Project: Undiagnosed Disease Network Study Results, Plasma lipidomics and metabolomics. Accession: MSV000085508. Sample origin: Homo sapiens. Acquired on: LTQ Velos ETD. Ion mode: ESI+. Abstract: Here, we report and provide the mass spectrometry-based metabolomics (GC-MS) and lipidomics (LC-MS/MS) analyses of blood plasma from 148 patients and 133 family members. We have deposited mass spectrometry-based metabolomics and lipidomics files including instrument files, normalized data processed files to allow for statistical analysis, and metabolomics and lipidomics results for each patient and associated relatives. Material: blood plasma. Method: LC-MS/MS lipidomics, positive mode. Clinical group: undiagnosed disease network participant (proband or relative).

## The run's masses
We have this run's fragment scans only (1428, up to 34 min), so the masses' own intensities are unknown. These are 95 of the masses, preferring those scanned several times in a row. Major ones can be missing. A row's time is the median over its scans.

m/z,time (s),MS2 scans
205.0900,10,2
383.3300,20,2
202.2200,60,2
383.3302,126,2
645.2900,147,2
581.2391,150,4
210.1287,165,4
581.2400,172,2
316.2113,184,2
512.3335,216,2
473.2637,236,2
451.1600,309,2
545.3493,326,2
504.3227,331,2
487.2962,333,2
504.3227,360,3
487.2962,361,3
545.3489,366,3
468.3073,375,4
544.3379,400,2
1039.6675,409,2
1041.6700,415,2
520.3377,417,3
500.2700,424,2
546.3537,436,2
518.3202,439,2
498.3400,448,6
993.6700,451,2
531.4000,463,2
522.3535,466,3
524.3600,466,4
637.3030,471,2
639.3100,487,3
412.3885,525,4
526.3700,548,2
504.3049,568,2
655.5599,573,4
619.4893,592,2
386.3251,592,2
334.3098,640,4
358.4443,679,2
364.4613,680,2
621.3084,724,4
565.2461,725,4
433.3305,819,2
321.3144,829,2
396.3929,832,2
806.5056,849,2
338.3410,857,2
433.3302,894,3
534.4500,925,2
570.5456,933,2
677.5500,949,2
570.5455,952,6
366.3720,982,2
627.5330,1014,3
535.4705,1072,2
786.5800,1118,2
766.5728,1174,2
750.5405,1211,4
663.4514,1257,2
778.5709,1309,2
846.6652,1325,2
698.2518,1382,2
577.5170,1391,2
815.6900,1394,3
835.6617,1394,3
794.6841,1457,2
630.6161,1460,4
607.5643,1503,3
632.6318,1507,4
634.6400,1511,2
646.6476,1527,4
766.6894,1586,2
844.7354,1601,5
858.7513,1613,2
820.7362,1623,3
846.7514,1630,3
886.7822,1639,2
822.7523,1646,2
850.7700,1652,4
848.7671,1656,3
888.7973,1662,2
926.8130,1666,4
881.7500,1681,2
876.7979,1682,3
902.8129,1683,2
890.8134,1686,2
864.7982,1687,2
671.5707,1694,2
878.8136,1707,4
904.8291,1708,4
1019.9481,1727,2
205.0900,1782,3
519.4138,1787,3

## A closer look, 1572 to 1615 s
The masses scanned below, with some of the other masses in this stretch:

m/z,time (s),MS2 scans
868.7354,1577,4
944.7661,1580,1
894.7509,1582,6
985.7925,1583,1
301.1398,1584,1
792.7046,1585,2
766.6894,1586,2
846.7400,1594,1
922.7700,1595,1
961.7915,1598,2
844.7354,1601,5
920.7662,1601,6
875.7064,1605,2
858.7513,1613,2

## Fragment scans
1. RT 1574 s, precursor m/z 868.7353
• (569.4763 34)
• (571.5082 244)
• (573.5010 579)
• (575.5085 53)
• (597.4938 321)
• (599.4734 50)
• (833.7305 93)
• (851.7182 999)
Best ion formula, uncertain: C55H98NO6+.

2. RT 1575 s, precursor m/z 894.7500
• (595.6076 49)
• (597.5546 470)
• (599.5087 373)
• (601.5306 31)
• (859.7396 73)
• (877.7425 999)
Best ion formula, uncertain: C57H100NO6+. Some main peaks are unassigned, so the spectrum may be mixed.

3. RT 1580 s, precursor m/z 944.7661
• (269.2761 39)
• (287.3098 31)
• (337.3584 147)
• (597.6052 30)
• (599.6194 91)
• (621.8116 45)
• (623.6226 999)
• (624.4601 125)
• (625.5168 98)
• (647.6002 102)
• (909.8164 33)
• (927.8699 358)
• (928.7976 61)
Best ion formula, uncertain: C61H102NO6+. Class: Glycerolipids.
Fragment ions:
647.6002: C45H77NO+•
625.5168: C41H69O4+
624.4601: C39H62NO5+

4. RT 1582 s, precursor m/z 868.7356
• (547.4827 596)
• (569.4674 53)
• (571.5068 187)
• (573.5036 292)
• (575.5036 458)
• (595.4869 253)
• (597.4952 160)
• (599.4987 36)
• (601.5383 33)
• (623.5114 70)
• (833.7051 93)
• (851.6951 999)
Ion formula C55H98NO6+; adduct and structure open.

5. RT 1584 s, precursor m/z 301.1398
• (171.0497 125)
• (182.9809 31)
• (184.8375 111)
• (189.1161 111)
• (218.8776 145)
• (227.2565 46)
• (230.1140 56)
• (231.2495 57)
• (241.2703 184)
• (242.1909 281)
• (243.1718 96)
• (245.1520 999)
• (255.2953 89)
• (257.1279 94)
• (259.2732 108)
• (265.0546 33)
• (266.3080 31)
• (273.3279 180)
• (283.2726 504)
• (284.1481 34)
Best ion formula, uncertain: C16H22NaO4+.

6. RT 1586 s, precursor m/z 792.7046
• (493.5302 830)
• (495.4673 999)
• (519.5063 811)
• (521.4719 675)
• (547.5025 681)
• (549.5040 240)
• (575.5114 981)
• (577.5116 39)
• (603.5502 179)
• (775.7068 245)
Ion formula C49H94NO6+; adduct and structure open.

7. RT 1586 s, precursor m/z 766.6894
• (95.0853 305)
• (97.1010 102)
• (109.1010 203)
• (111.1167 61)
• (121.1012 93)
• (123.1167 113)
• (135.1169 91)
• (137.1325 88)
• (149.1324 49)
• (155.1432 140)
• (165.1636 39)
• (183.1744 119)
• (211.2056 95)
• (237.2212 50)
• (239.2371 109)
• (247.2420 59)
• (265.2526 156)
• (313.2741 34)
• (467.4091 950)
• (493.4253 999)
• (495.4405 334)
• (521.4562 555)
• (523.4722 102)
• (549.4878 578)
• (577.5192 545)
Lipid: TG 44:1 (C47H88O6, [M+NH4]+).
Fragment ions:
577.5192: C37H69O4+
549.4878: C35H65O4+
523.4722: C33H63O4+
521.4562: C33H61O4+
495.4405: C31H59O4+
493.4253: C31H57O4+
467.4091: C29H55O4+
265.2526: C18H33O+
247.2420: C18H31+
239.2371: C16H31O+
237.2212: C16H29O+
211.2056: C14H27O+
183.1744: C12H23O+
155.1432: C10H19O+
149.1324: C11H17+
137.1325: C10H17+
135.1169: C10H15+
123.1167: C9H15+
121.1012: C9H13+
111.1167: C8H15+
109.1010: C8H13+
97.1010: C7H13+
95.0853: C7H11+

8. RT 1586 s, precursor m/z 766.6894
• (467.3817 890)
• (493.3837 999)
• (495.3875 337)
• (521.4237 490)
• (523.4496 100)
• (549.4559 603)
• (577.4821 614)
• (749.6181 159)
Best ion formula, uncertain: C47H92NO6+. A better scan would help confirm this. Some main peaks are unassigned, so the spectrum may be mixed.

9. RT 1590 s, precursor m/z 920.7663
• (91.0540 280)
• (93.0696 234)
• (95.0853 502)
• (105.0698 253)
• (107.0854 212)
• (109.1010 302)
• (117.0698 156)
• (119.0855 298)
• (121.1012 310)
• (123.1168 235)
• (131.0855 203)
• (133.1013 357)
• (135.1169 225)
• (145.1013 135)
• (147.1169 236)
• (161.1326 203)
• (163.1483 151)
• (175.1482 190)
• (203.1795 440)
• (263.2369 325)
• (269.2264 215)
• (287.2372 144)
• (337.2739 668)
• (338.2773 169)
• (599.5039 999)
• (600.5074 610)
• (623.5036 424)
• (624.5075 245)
triacylglycerol; TG 56:8; C59H98O6; [M+NH4]+.
Fragment ions:
623.5036: C41H67O4+
599.5039: C39H67O4+
337.2739: C21H37O3+
287.2372: C20H31O+
269.2264: C20H29+
263.2369: C18H31O+
203.1795: C15H23+
175.1482: C13H19+
163.1483: C12H19+
161.1326: C12H17+
147.1169: C11H15+
145.1013: C11H13+
135.1169: C10H15+
133.1013: C10H13+
131.0855: C10H11+
123.1168: C9H15+
121.1012: C9H13+
119.0855: C9H11+
117.0698: C9H9+
109.1010: C8H13+
107.0854: C8H11+
105.0698: C8H9+
95.0853: C7H11+
93.0696: C7H9+
91.0540: C7H7+

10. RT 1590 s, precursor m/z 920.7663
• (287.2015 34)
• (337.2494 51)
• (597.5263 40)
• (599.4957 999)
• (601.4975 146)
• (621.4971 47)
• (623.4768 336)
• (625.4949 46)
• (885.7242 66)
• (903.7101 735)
Best ion formula, uncertain: C59H102NO6+.

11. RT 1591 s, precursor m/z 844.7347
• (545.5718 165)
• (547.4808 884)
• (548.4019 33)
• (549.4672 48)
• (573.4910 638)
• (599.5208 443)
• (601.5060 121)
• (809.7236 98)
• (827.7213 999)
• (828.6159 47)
Best ion formula, uncertain: C53H98NO6+. A better scan would help confirm this.

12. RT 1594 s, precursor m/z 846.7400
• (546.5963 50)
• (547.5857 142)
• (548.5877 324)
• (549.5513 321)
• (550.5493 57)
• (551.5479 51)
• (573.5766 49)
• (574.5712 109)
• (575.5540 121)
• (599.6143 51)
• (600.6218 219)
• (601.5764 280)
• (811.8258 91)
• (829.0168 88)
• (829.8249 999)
Best ion formula, uncertain: C53H98NO6+. The selected precursor is its M+2 isotope peak.

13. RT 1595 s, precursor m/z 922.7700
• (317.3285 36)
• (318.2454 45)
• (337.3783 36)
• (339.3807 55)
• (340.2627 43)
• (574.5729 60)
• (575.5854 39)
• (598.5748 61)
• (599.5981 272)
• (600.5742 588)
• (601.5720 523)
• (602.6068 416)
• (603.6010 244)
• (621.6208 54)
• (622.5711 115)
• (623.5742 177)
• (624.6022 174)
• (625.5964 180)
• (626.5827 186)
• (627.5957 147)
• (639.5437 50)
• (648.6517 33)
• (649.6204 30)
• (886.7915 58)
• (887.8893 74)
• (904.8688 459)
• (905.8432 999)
Best ion formula, uncertain: C59H102NO6+. The selected precursor is its M+2 isotope peak.

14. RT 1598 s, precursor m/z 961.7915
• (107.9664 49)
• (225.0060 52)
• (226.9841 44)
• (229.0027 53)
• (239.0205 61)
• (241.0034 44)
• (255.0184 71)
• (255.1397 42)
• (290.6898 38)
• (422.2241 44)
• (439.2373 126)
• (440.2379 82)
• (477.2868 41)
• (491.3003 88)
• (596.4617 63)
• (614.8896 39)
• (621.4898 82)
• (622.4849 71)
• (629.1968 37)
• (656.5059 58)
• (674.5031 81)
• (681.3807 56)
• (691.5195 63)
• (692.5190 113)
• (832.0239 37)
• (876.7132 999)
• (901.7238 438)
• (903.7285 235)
Best ion formula, uncertain: C61H105N2O6+. This ion alone may not settle the call.

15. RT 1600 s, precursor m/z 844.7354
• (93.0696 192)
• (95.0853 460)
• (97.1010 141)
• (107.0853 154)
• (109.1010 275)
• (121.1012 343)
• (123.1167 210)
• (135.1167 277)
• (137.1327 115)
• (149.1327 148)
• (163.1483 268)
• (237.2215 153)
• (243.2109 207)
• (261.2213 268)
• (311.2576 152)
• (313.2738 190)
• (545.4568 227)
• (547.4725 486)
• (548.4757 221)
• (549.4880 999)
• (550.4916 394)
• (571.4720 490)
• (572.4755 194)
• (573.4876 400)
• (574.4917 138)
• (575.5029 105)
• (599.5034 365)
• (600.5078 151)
Level 3: TG 50:4 | C53H94O6 | [M+NH4]+. Sum composition; the individual chains are not resolved.
Fragment ions:
599.5034: C39H67O4+
575.5029: C37H67O4+
573.4876: C37H65O4+
571.4720: C37H63O4+
549.4880: C35H65O4+
547.4725: C35H63O4+
545.4568: C35H61O4+
313.2738: C19H37O3+
311.2576: C19H35O3+
261.2213: C18H29O+
243.2109: C18H27+
237.2215: C16H29O+
163.1483: C12H19+
149.1327: C11H17+
137.1327: C10H17+
135.1167: C10H15+
123.1167: C9H15+
121.1012: C9H13+
109.1010: C8H13+
107.0853: C8H11+
97.1010: C7H13+
95.0853: C7H11+
93.0696: C7H9+

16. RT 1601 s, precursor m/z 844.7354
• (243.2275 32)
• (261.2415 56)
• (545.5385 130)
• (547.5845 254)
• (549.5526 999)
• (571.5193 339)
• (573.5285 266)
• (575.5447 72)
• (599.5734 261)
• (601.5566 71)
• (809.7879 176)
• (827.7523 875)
Best ion formula, uncertain: C53H98NO6+.

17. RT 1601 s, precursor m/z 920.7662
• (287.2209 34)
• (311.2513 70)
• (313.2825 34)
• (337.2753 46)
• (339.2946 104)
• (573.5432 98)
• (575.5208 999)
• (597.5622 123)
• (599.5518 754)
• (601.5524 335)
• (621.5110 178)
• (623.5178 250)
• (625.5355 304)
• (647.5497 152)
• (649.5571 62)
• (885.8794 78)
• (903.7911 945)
C59H102NO6+; most likely C59H98O6 as [M+NH4]+. No structure assigned. Class: Glycerolipids.
Fragment ions:
649.5571: C44H73O3+
647.5497: C40H73NO5+•
601.5524: C40H73O3+
599.5518: C44H71+
597.5622: C41H73O2+
575.5208: C41H67O+
573.5432: C35H73O5+

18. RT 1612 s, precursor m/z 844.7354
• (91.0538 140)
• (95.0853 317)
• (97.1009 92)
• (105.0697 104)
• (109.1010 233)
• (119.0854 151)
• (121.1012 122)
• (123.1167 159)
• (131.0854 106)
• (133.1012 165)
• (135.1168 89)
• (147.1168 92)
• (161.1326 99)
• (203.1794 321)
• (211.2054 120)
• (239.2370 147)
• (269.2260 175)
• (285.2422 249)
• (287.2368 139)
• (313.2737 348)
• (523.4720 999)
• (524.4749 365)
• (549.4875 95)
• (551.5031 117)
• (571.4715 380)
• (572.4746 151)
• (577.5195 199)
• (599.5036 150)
Level 3: TG 50:4 | C53H94O6 | [M+NH4]+. Sum composition; the individual chains are not resolved.
Fragment ions:
599.5036: C39H67O4+
577.5195: C37H69O4+
571.4715: C37H63O4+
551.5031: C35H67O4+
549.4875: C35H65O4+
523.4720: C33H63O4+
313.2737: C19H37O3+
287.2368: C20H31O+
285.2422: C17H33O3+
269.2260: C20H29+
239.2370: C16H31O+
211.2054: C14H27O+
203.1794: C15H23+
161.1326: C12H17+
147.1168: C11H15+
135.1168: C10H15+
133.1012: C10H13+
131.0854: C10H11+
123.1167: C9H15+
121.1012: C9H13+
119.0854: C9H11+
109.1010: C8H13+
105.0697: C8H9+
97.1009: C7H13+
95.0853: C7H11+
91.0538: C7H7+

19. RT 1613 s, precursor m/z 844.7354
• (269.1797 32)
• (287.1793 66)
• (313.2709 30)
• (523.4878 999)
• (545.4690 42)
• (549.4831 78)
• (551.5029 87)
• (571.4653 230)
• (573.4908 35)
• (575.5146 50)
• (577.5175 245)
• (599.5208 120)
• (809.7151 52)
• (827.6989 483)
Best ion formula, uncertain: C53H98NO6+.
Fragment ions:
577.5175: C37H69O4+
551.5029: C35H67O4+
523.4878: C37H63O+
287.1793: C22H23+

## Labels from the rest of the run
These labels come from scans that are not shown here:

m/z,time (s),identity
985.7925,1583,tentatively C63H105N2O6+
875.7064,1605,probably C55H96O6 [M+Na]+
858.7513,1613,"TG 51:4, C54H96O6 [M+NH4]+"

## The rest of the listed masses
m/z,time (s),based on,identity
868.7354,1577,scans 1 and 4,tentatively C55H98NO6+
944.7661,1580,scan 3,tentatively C61H102NO6+
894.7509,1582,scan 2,tentatively C57H100NO6+ (the spectrum may be mixed)
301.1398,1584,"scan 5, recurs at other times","tentatively C16H22NaO4+ (perhaps background, or a peak's tail)"
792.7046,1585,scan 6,probably C49H94NO6+
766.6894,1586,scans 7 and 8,"TG 44:1, C47H88O6 [M+NH4]+"
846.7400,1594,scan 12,perhaps an isotope peak of C53H98NO6+
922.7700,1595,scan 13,perhaps an isotope peak of C59H102NO6+
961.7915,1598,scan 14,tentatively C61H105N2O6+
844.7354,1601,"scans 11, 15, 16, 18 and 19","TG 50:4, C53H94O6 [M+NH4]+"
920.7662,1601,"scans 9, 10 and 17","TG 56:8, C59H98O6 [M+NH4]+"